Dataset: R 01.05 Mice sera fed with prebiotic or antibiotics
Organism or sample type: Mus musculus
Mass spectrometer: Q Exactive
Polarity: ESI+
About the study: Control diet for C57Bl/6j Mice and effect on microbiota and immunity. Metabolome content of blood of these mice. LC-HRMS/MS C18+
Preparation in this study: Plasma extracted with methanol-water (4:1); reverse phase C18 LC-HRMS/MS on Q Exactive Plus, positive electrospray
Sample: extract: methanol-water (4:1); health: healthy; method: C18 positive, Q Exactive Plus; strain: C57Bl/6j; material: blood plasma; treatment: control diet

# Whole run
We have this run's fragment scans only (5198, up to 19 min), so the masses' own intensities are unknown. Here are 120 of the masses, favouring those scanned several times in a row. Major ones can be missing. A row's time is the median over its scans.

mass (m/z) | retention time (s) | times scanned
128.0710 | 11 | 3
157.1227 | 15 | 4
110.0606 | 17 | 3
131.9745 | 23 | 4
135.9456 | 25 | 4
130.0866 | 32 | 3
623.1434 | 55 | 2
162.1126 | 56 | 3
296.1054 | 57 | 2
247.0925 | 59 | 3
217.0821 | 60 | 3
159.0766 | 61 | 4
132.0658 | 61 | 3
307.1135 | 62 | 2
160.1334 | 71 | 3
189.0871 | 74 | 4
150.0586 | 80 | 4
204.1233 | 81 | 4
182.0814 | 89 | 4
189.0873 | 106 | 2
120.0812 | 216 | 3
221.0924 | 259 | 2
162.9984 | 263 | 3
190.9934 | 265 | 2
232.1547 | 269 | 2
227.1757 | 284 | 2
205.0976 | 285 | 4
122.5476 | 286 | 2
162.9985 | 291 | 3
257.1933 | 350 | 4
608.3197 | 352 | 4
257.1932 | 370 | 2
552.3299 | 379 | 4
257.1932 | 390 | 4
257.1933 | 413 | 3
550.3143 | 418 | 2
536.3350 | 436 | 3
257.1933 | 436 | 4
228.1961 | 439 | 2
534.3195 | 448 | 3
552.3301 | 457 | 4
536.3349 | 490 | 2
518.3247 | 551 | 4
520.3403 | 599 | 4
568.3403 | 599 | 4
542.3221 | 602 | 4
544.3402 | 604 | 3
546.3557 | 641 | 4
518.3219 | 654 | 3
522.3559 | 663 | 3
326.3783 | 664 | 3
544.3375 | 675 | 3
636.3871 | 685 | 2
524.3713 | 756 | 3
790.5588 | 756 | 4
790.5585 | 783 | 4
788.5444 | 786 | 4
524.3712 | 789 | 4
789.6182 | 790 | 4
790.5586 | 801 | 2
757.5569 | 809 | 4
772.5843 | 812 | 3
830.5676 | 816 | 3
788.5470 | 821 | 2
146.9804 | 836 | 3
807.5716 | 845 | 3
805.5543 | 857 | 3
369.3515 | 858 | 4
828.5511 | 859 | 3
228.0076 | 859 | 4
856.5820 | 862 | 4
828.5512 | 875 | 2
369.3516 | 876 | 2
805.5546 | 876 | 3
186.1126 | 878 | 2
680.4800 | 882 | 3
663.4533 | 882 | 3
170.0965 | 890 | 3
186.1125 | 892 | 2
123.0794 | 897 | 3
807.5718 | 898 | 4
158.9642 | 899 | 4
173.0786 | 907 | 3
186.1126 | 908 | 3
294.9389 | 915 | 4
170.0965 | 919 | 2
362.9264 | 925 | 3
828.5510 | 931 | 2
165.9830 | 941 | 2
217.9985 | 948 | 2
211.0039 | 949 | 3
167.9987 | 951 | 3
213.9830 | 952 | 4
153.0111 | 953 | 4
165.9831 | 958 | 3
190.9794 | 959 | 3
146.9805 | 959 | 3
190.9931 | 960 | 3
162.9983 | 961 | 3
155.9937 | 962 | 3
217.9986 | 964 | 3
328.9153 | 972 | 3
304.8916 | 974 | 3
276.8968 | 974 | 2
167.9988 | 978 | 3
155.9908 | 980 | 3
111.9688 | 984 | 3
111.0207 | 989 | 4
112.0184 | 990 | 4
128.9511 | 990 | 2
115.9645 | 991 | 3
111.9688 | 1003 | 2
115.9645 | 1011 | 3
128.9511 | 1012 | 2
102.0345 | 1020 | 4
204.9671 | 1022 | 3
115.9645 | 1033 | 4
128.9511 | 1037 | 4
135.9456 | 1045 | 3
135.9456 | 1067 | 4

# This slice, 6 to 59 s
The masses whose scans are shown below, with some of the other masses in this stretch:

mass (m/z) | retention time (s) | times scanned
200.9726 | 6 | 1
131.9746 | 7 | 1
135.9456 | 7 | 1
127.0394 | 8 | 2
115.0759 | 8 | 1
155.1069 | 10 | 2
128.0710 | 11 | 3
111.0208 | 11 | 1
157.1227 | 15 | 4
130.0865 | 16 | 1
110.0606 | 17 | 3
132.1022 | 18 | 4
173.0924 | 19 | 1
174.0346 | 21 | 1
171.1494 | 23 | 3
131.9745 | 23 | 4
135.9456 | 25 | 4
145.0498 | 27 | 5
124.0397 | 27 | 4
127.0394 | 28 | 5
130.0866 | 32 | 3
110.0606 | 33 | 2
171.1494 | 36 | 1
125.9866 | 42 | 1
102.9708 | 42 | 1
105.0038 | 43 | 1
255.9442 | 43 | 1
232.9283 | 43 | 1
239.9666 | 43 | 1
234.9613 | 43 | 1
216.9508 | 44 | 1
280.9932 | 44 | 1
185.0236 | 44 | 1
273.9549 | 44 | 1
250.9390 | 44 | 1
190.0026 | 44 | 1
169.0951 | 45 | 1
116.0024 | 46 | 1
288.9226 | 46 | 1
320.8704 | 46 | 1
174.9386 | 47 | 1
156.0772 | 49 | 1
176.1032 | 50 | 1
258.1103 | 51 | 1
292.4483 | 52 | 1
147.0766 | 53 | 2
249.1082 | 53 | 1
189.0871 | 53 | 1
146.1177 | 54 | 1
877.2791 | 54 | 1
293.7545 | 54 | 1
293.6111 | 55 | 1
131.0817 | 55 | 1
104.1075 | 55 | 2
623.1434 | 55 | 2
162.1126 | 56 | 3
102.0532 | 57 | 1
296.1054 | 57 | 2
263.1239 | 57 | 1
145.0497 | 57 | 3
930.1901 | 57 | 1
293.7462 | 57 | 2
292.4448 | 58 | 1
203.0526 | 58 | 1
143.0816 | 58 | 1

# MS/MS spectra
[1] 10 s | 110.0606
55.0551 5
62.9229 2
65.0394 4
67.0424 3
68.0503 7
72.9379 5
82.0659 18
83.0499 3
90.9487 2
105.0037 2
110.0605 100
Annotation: Composition C6H8NO+; not identified further. Confidence 0.92.
Peak assignments: m/z 55.0551 C4H7+ (loss of C2HNO); m/z 65.0394 C5H5+ (loss of CH3NO); m/z 68.0503 C4H6N+ (loss of C2H2O); m/z 82.0659 C5H8N+ (loss of CO); m/z 83.0499 C5H7O+ (loss of HCN); m/z 110.0605 C6H8NO+ precursor

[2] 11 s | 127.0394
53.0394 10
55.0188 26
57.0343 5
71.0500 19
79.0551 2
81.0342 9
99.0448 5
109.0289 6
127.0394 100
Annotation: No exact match. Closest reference: patulin, O=C1C=C2C(=CCOC2O)O1 ([M+H]+ 155.0339), shifted by -27.9949 (-CO). So [M+H]+ of C6H6O3. The scaffold is a hypothesis.
Peak assignments: m/z 53.0394 C4H5+ (loss of C2H2O3); m/z 55.0188 C3H3O+ (loss of C3H4O2); m/z 57.0343 C3H5O+ (loss of C3H2O2); m/z 71.0500 C4H7O+ (loss of C2O2); m/z 81.0342 C5H5O+ (loss of CH2O2); m/z 99.0448 C5H7O2+ (loss of CO); m/z 109.0289 C6H5O2+ (loss of H2O); m/z 127.0394 C6H7O3+ precursor

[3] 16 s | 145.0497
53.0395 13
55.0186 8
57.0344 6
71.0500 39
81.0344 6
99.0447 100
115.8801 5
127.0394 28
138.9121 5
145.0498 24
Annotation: Composition C6H9O4+; not identified further. Confidence 1.00.
Peak assignments: m/z 53.0395 C4H5+ (loss of C2H4O4); m/z 55.0186 C3H3O+ (loss of C3H6O3); m/z 57.0344 C3H5O+ (loss of C3H4O3); m/z 71.0500 C4H7O+ (loss of C2H2O3); m/z 81.0344 C5H5O+ (loss of CH2O2 + H2O); m/z 99.0447 C5H7O2+ (loss of CH2O2); m/z 127.0394 C6H7O3+ (loss of H2O); m/z 145.0498 C6H9O4+ precursor

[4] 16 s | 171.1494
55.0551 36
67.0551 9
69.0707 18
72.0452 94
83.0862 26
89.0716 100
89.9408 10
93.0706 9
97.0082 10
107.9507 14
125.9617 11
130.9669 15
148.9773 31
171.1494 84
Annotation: Likely formula C9H18N2O ([M+H]+, ion C9H19N2O+). Confidence 0.93.
Possible structures for C9H18N2O [M+H]+ (probability): 3-Cyclohexyl-1,1-dimethylurea, CN(C)C(=O)NC1CCCCC1: 0.37; not listed: 0.63
Peak assignments: m/z 55.0551 C4H7+; m/z 67.0551 C5H7+; m/z 69.0707 C5H9+; m/z 72.0452 C3H6NO+ (loss of C6H13N); m/z 83.0862 C6H11+ (loss of C3H8N2O); m/z 89.0716 C3H9N2O+ (loss of C6H10); m/z 93.0706 C7H9+; m/z 171.1494 C9H19N2O+ precursor

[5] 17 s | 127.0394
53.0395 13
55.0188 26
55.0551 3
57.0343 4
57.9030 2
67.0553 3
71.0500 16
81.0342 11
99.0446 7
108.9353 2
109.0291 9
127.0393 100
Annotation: Composition C6H7O3+; not identified further. Confidence 1.00.
Peak assignments: m/z 53.0395 C4H5+ (loss of C2H2O3); m/z 55.0188 C3H3O+ (loss of C3H4O2); m/z 55.0551 C4H7+ (loss of C2O3); m/z 57.0343 C3H5O+ (loss of C3H2O2); m/z 71.0500 C4H7O+ (loss of C2O2); m/z 81.0342 C5H5O+ (loss of CH2O2); m/z 99.0446 C5H7O2+ (loss of CO); m/z 109.0291 C6H5O2+ (loss of H2O); m/z 127.0393 C6H7O3+ precursor

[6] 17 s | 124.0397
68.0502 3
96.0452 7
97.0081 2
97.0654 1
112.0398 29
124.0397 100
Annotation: Composition C6H6NO2+; not identified further. Confidence 0.98.
Possible structures for C6H5NO2 [M+H]+ (probability): 5-hydroxypyridine-2-carbaldehyde, O=Cc1ccc(O)cn1: 0.07; 3-hydroxypyridine-2-carbaldehyde, O=Cc1ncccc1O: 0.04; 4-oxo-1H-pyridine-2-carbaldehyde, O=Cc1cc(=O)cc[nH]1: 0.04; [1,3]dioxolo[4,5-b]pyridine, c1cnc2c(c1)OCO2: 0.04; not listed: 0.81
Peak assignments: m/z 68.0502 C4H6N+ (loss of C2O2); m/z 96.0452 C5H6NO+ (loss of CO); m/z 124.0397 C6H6NO2+ precursor

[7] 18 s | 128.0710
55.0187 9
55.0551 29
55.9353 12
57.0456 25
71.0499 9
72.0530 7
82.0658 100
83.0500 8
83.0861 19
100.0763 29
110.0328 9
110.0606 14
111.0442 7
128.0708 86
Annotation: Composition C6H10NO2+; not identified further. Confidence 1.00. Likely class: Carboxylic acids and derivatives.
Peak assignments: m/z 55.0187 C3H3O+ (loss of C3H7NO); m/z 55.0551 C4H7+ (loss of C2H3NO2); m/z 71.0499 C4H7O+ (loss of C2H3NO); m/z 82.0658 C5H8N+ (loss of CH2O2); m/z 83.0500 C5H7O+ (loss of CH3NO); m/z 100.0763 C5H10NO+ (loss of CO); m/z 110.0606 C6H8NO+ (loss of H2O); m/z 111.0442 C6H7O2+ (loss of NH3); m/z 128.0708 C6H10NO2+ precursor

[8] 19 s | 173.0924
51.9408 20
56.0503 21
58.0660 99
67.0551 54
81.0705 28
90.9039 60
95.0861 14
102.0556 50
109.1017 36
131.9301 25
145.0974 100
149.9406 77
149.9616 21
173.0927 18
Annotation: Best ion formula, uncertain: C7H13N2O3+. This spectrum alone may not be enough to confirm it. Confidence 0.83.
Peak assignments: m/z 56.0503 C3H6N+; m/z 58.0660 C3H8N+; m/z 67.0551 C5H7+; m/z 81.0705 C6H9+ (loss of CH4N2O3); m/z 102.0556 C4H8NO2+ (loss of C3H5NO); m/z 145.0974 C6H13N2O2+ (loss of CO); m/z 173.0927 C7H13N2O3+ precursor

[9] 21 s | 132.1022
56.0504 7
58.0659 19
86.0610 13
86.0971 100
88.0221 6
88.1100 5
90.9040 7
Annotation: Likely formula C6H13NO2 ([M+H]+, ion C6H14NO2+). Confidence 0.95.
Possible structures for C6H13NO2 [M+H]+ (probability): Leucine, CC(C)CC(N)C(=O)O: 0.24; Isoleucine, CCC(C)C(N)C(=O)O: 0.06; not listed: 0.70
Peak assignments: m/z 56.0504 C3H6N+ (loss of C3H8O2); m/z 58.0659 C3H8N+ (loss of C3H6O2); m/z 86.0610 C4H8NO+ (loss of C2H6O); m/z 86.0971 C5H12N+ (loss of CH2O2)

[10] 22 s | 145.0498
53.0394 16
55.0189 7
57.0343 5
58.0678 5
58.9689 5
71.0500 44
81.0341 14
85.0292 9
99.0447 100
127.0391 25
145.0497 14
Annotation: Composition C6H9O4+; not identified further. Confidence 1.00.
Peak assignments: m/z 53.0394 C4H5+ (loss of C2H4O4); m/z 55.0189 C3H3O+ (loss of C3H6O3); m/z 57.0343 C3H5O+ (loss of C3H4O3); m/z 71.0500 C4H7O+ (loss of C2H2O3); m/z 81.0341 C5H5O+ (loss of CH2O2 + H2O); m/z 85.0292 C4H5O2+ (loss of C2H4O2); m/z 99.0447 C5H7O2+ (loss of CH2O2); m/z 127.0391 C6H7O3+ (loss of H2O); m/z 145.0497 C6H9O4+ precursor

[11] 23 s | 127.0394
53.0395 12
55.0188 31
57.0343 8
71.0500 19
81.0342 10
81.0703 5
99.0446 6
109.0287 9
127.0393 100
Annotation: Composition C6H7O3+; not identified further. Confidence 1.00.
Peak assignments: m/z 53.0395 C4H5+ (loss of C2H2O3); m/z 55.0188 C3H3O+ (loss of C3H4O2); m/z 57.0343 C3H5O+ (loss of C3H2O2); m/z 71.0500 C4H7O+ (loss of C2O2); m/z 81.0342 C5H5O+ (loss of CH2O2); m/z 99.0446 C5H7O2+ (loss of CO); m/z 109.0287 C6H5O2+ (loss of H2O); m/z 127.0393 C6H7O3+ precursor

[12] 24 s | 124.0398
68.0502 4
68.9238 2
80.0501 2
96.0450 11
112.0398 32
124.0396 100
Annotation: Composition C6H6NO2+; not identified further. Confidence 0.98.
Possible structures for C6H5NO2 [M+H]+ (probability): 5-hydroxypyridine-2-carbaldehyde, O=Cc1ccc(O)cn1: 0.07; 3-hydroxypyridine-2-carbaldehyde, O=Cc1ncccc1O: 0.04; 4-oxo-1H-pyridine-2-carbaldehyde, O=Cc1cc(=O)cc[nH]1: 0.04; [1,3]dioxolo[4,5-b]pyridine, c1cnc2c(c1)OCO2: 0.04; not listed: 0.81
Peak assignments: m/z 68.0502 C4H6N+ (loss of C2O2); m/z 80.0501 C5H6N+ (loss of CO2); m/z 96.0450 C5H6NO+ (loss of CO); m/z 124.0396 C6H6NO2+ precursor

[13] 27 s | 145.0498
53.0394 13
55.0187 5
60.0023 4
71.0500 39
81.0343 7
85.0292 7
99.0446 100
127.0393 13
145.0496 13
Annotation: Composition C6H9O4+; not identified further. Confidence 1.00.
Peak assignments: m/z 53.0394 C4H5+ (loss of C2H4O4); m/z 55.0187 C3H3O+ (loss of C3H6O3); m/z 71.0500 C4H7O+ (loss of C2H2O3); m/z 81.0343 C5H5O+ (loss of CH2O2 + H2O); m/z 85.0292 C4H5O2+ (loss of C2H4O2); m/z 99.0446 C5H7O2+ (loss of CH2O2); m/z 127.0393 C6H7O3+ (loss of H2O); m/z 145.0496 C6H9O4+ precursor

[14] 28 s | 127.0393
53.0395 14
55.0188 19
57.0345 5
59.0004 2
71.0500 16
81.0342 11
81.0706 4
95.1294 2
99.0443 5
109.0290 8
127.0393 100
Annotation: Composition C6H7O3+; not identified further. Confidence 1.00.
Peak assignments: m/z 53.0395 C4H5+ (loss of C2H2O3); m/z 55.0188 C3H3O+ (loss of C3H4O2); m/z 57.0345 C3H5O+ (loss of C3H2O2); m/z 71.0500 C4H7O+ (loss of C2O2); m/z 81.0342 C5H5O+ (loss of CH2O2); m/z 99.0443 C5H7O2+ (loss of CO); m/z 109.0290 C6H5O2+ (loss of H2O); m/z 127.0393 C6H7O3+ precursor

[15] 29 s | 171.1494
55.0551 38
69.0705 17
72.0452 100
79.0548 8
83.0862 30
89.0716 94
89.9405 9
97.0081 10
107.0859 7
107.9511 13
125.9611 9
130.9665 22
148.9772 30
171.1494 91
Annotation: Likely formula C9H18N2O ([M+H]+, ion C9H19N2O+). Confidence 0.94.
Possible structures for C9H18N2O [M+H]+ (probability): 3-Cyclohexyl-1,1-dimethylurea, CN(C)C(=O)NC1CCCCC1: 0.37; not listed: 0.63
Peak assignments: m/z 55.0551 C4H7+; m/z 69.0705 C5H9+; m/z 72.0452 C3H6NO+ (loss of C6H13N); m/z 79.0548 C6H7+; m/z 83.0862 C6H11+ (loss of C3H8N2O); m/z 89.0716 C3H9N2O+ (loss of C6H10); m/z 107.0859 C8H11+; m/z 171.1494 C9H19N2O+ precursor

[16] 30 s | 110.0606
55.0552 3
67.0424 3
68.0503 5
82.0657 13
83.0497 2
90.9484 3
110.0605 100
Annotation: Composition C6H8NO+; not identified further. Confidence 0.92.
Peak assignments: m/z 55.0552 C4H7+ (loss of C2HNO); m/z 68.0503 C4H6N+ (loss of C2H2O); m/z 82.0657 C5H8N+ (loss of CO); m/z 83.0497 C5H7O+ (loss of HCN); m/z 110.0605 C6H8NO+ precursor

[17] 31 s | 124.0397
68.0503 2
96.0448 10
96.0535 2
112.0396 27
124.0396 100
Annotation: Composition C6H6NO2+; not identified further. Confidence 0.98.
Possible structures for C6H5NO2 [M+H]+ (probability): 5-hydroxypyridine-2-carbaldehyde, O=Cc1ccc(O)cn1: 0.07; 3-hydroxypyridine-2-carbaldehyde, O=Cc1ncccc1O: 0.04; 4-oxo-1H-pyridine-2-carbaldehyde, O=Cc1cc(=O)cc[nH]1: 0.04; [1,3]dioxolo[4,5-b]pyridine, c1cnc2c(c1)OCO2: 0.04; not listed: 0.81
Peak assignments: m/z 68.0503 C4H6N+ (loss of C2O2); m/z 96.0448 C5H6NO+ (loss of CO); m/z 124.0396 C6H6NO2+ precursor

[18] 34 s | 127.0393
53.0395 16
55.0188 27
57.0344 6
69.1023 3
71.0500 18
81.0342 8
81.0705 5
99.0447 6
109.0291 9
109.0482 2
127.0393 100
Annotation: Composition C6H7O3+; not identified further. Confidence 1.00. Likely class: Pyrans.
Peak assignments: m/z 53.0395 C4H5+ (loss of C2H2O3); m/z 55.0188 C3H3O+ (loss of C3H4O2); m/z 57.0344 C3H5O+ (loss of C3H2O2); m/z 71.0500 C4H7O+ (loss of C2O2); m/z 81.0342 C5H5O+ (loss of CH2O2); m/z 99.0447 C5H7O2+ (loss of CO); m/z 109.0291 C6H5O2+ (loss of H2O); m/z 127.0393 C6H7O3+ precursor

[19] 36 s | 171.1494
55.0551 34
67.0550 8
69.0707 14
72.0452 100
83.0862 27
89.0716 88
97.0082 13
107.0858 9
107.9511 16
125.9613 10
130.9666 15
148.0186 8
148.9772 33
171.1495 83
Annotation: Likely formula C9H18N2O ([M+H]+, ion C9H19N2O+). Confidence 0.93.
Possible structures for C9H18N2O [M+H]+ (probability): 3-Cyclohexyl-1,1-dimethylurea, CN(C)C(=O)NC1CCCCC1: 0.37; not listed: 0.63
Peak assignments: m/z 55.0551 C4H7+; m/z 67.0550 C5H7+; m/z 69.0707 C5H9+; m/z 72.0452 C3H6NO+ (loss of C6H13N); m/z 83.0862 C6H11+ (loss of C3H8N2O); m/z 89.0716 C3H9N2O+ (loss of C6H10); m/z 107.0858 C8H11+; m/z 171.1495 C9H19N2O+ precursor

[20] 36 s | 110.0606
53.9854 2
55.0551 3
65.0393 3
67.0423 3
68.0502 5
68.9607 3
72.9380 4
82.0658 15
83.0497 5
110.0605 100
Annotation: Composition C6H8NO+; not identified further. Confidence 0.91.
Peak assignments: m/z 55.0551 C4H7+ (loss of C2HNO); m/z 65.0393 C5H5+ (loss of CH3NO); m/z 68.0502 C4H6N+ (loss of C2H2O); m/z 82.0658 C5H8N+ (loss of CO); m/z 83.0497 C5H7O+ (loss of HCN); m/z 110.0605 C6H8NO+ precursor

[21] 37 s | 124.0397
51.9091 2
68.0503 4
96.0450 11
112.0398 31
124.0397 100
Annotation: Composition C6H6NO2+; not identified further. Confidence 0.98.
Possible structures for C6H5NO2 [M+H]+ (probability): 5-hydroxypyridine-2-carbaldehyde, O=Cc1ccc(O)cn1: 0.07; 3-hydroxypyridine-2-carbaldehyde, O=Cc1ncccc1O: 0.04; 4-oxo-1H-pyridine-2-carbaldehyde, O=Cc1cc(=O)cc[nH]1: 0.04; [1,3]dioxolo[4,5-b]pyridine, c1cnc2c(c1)OCO2: 0.04; not listed: 0.81
Peak assignments: m/z 68.0503 C4H6N+ (loss of C2O2); m/z 96.0450 C5H6NO+ (loss of CO); m/z 124.0397 C6H6NO2+ precursor

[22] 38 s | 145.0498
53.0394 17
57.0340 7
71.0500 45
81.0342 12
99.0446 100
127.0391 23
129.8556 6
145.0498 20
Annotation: Composition C6H9O4+; not identified further. Confidence 1.00.
Peak assignments: m/z 53.0394 C4H5+ (loss of C2H4O4); m/z 57.0340 C3H5O+ (loss of C3H4O3); m/z 71.0500 C4H7O+ (loss of C2H2O3); m/z 81.0342 C5H5O+ (loss of CH2O2 + H2O); m/z 99.0446 C5H7O2+ (loss of CH2O2); m/z 127.0391 C6H7O3+ (loss of H2O); m/z 145.0498 C6H9O4+ precursor

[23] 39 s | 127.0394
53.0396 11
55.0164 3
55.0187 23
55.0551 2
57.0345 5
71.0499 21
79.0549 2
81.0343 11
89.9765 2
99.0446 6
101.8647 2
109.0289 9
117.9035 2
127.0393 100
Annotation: Composition C6H7O3+; not identified further. Confidence 1.00.
Peak assignments: m/z 53.0396 C4H5+ (loss of C2H2O3); m/z 55.0187 C3H3O+ (loss of C3H4O2); m/z 55.0551 C4H7+ (loss of C2O3); m/z 57.0345 C3H5O+ (loss of C3H2O2); m/z 71.0499 C4H7O+ (loss of C2O2); m/z 81.0343 C5H5O+ (loss of CH2O2); m/z 99.0446 C5H7O2+ (loss of CO); m/z 109.0289 C6H5O2+ (loss of H2O); m/z 127.0393 C6H7O3+ precursor

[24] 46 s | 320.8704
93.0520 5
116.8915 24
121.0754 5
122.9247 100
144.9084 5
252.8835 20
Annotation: Reads as inorganic or metal-containing ion. Confidence 0.65.

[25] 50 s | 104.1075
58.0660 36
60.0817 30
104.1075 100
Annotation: Composition C5H14NO+; not identified further. Possibly formed in the source. Confidence 1.00.
Peak assignments: m/z 58.0660 C3H8N+ (loss of C2H6O); m/z 60.0817 C3H10N+ (loss of C2H4O); m/z 104.1075 C5H14NO+ precursor

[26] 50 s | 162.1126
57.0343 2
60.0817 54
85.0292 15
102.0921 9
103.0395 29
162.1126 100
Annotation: Composition C7H16NO3+; not identified further. Confidence 1.00. Likely class: Organonitrogen compounds.
Peak assignments: m/z 57.0343 C3H5O+; m/z 60.0817 C3H10N+; m/z 85.0292 C4H5O2+; m/z 102.0921 C5H12NO+ (loss of C2H4O2); m/z 103.0395 C4H7O3+ (loss of C3H9N); m/z 162.1126 C7H16NO3+ precursor

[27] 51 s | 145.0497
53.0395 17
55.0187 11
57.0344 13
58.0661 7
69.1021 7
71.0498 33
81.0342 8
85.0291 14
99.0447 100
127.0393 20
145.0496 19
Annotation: Composition C6H9O4+; not identified further. Confidence 1.00.
Peak assignments: m/z 53.0395 C4H5+ (loss of C2H4O4); m/z 55.0187 C3H3O+ (loss of C3H6O3); m/z 57.0344 C3H5O+ (loss of C3H4O3); m/z 71.0498 C4H7O+ (loss of C2H2O3); m/z 81.0342 C5H5O+ (loss of CH2O2 + H2O); m/z 85.0291 C4H5O2+ (loss of C2H4O2); m/z 99.0447 C5H7O2+ (loss of CH2O2); m/z 127.0393 C6H7O3+ (loss of H2O); m/z 145.0496 C6H9O4+ precursor

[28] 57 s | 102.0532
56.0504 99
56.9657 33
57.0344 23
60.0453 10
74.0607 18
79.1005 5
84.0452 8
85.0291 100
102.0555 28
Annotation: Likely formula C4H7NO2 ([M+H]+, ion C4H8NO2+). Confidence 0.83.
Possible structures for C4H7NO2 [M+H]+ (probability): Acetoacetamide, CC(=O)CC(N)=O: 0.14; 3-amino-3-methyloxetan-2-one, CC1(N)COC1=O: 0.04; 4-amino-2-hydroxybut-2-enal, NCC=C(O)C=O: 0.04; not listed: 0.78
Peak assignments: m/z 56.0504 C3H6N+ (loss of CH2O2); m/z 57.0344 C3H5O+ (loss of CH3NO); m/z 60.0453 C2H6NO+ (loss of C2H2O); m/z 74.0607 C3H8NO+ (loss of CO); m/z 84.0452 C4H6NO+ (loss of H2O); m/z 85.0291 C4H5O2+ (loss of NH3); m/z 102.0555 C4H8NO2+ precursor

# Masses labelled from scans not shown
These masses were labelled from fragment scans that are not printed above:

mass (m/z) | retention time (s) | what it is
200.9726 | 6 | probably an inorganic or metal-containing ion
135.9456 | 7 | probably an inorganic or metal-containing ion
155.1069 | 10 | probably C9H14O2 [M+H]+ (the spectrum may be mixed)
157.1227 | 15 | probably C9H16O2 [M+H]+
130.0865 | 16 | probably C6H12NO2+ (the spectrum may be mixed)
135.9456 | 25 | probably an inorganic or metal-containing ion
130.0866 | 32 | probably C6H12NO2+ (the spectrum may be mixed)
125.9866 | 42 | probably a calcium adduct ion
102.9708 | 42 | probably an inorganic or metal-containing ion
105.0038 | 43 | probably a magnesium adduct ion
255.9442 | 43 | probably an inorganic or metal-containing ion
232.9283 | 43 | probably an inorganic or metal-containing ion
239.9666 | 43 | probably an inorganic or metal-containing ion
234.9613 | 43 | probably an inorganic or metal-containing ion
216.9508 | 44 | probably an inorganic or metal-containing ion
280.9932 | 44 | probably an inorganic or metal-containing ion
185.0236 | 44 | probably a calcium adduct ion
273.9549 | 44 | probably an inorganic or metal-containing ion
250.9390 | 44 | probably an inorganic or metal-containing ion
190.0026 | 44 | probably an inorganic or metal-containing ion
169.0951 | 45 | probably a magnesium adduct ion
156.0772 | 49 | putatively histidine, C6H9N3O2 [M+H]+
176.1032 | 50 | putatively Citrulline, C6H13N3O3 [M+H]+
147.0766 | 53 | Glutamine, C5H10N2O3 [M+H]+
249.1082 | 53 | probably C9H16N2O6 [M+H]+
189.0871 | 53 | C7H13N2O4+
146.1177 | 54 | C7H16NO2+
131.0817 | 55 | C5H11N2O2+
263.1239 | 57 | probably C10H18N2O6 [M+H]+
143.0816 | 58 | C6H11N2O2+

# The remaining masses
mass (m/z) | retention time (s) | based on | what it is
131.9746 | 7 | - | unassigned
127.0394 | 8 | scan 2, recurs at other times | probably C6H6O3 [M+H]+ (perhaps background, or a peak's tail)
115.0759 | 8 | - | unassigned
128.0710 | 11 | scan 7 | C6H10NO2+
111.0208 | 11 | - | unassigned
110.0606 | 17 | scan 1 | C6H8NO+
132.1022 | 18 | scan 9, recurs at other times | probably C6H13NO2 [M+H]+ (perhaps background, or a peak's tail)
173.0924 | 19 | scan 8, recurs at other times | tentatively C7H13N2O3+ (perhaps background, or a peak's tail)
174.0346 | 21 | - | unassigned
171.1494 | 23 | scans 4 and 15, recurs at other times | probably C9H18N2O [M+H]+ (perhaps background, or a peak's tail)
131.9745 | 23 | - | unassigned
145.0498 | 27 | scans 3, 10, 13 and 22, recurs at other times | C6H9O4+ (perhaps background, or a peak's tail)
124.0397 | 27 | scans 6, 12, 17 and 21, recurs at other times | C6H6NO2+ (perhaps background, or a peak's tail)
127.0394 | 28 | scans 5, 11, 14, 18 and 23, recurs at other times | C6H7O3+ (perhaps background, or a peak's tail)
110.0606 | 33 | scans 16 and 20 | C6H8NO+
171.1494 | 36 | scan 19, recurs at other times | probably C9H18N2O [M+H]+ (perhaps background, or a peak's tail)
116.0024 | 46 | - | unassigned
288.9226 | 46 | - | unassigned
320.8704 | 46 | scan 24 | probably an inorganic or metal-containing ion
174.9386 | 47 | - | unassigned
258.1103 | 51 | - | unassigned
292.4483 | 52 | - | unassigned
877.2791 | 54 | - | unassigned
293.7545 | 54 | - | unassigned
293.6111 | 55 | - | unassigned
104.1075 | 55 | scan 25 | C5H14NO+
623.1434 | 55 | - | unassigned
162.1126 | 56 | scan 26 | C7H16NO3+
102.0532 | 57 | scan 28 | probably C4H7NO2 [M+H]+
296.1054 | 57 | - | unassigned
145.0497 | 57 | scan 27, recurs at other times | C6H9O4+ (perhaps background, or a peak's tail)
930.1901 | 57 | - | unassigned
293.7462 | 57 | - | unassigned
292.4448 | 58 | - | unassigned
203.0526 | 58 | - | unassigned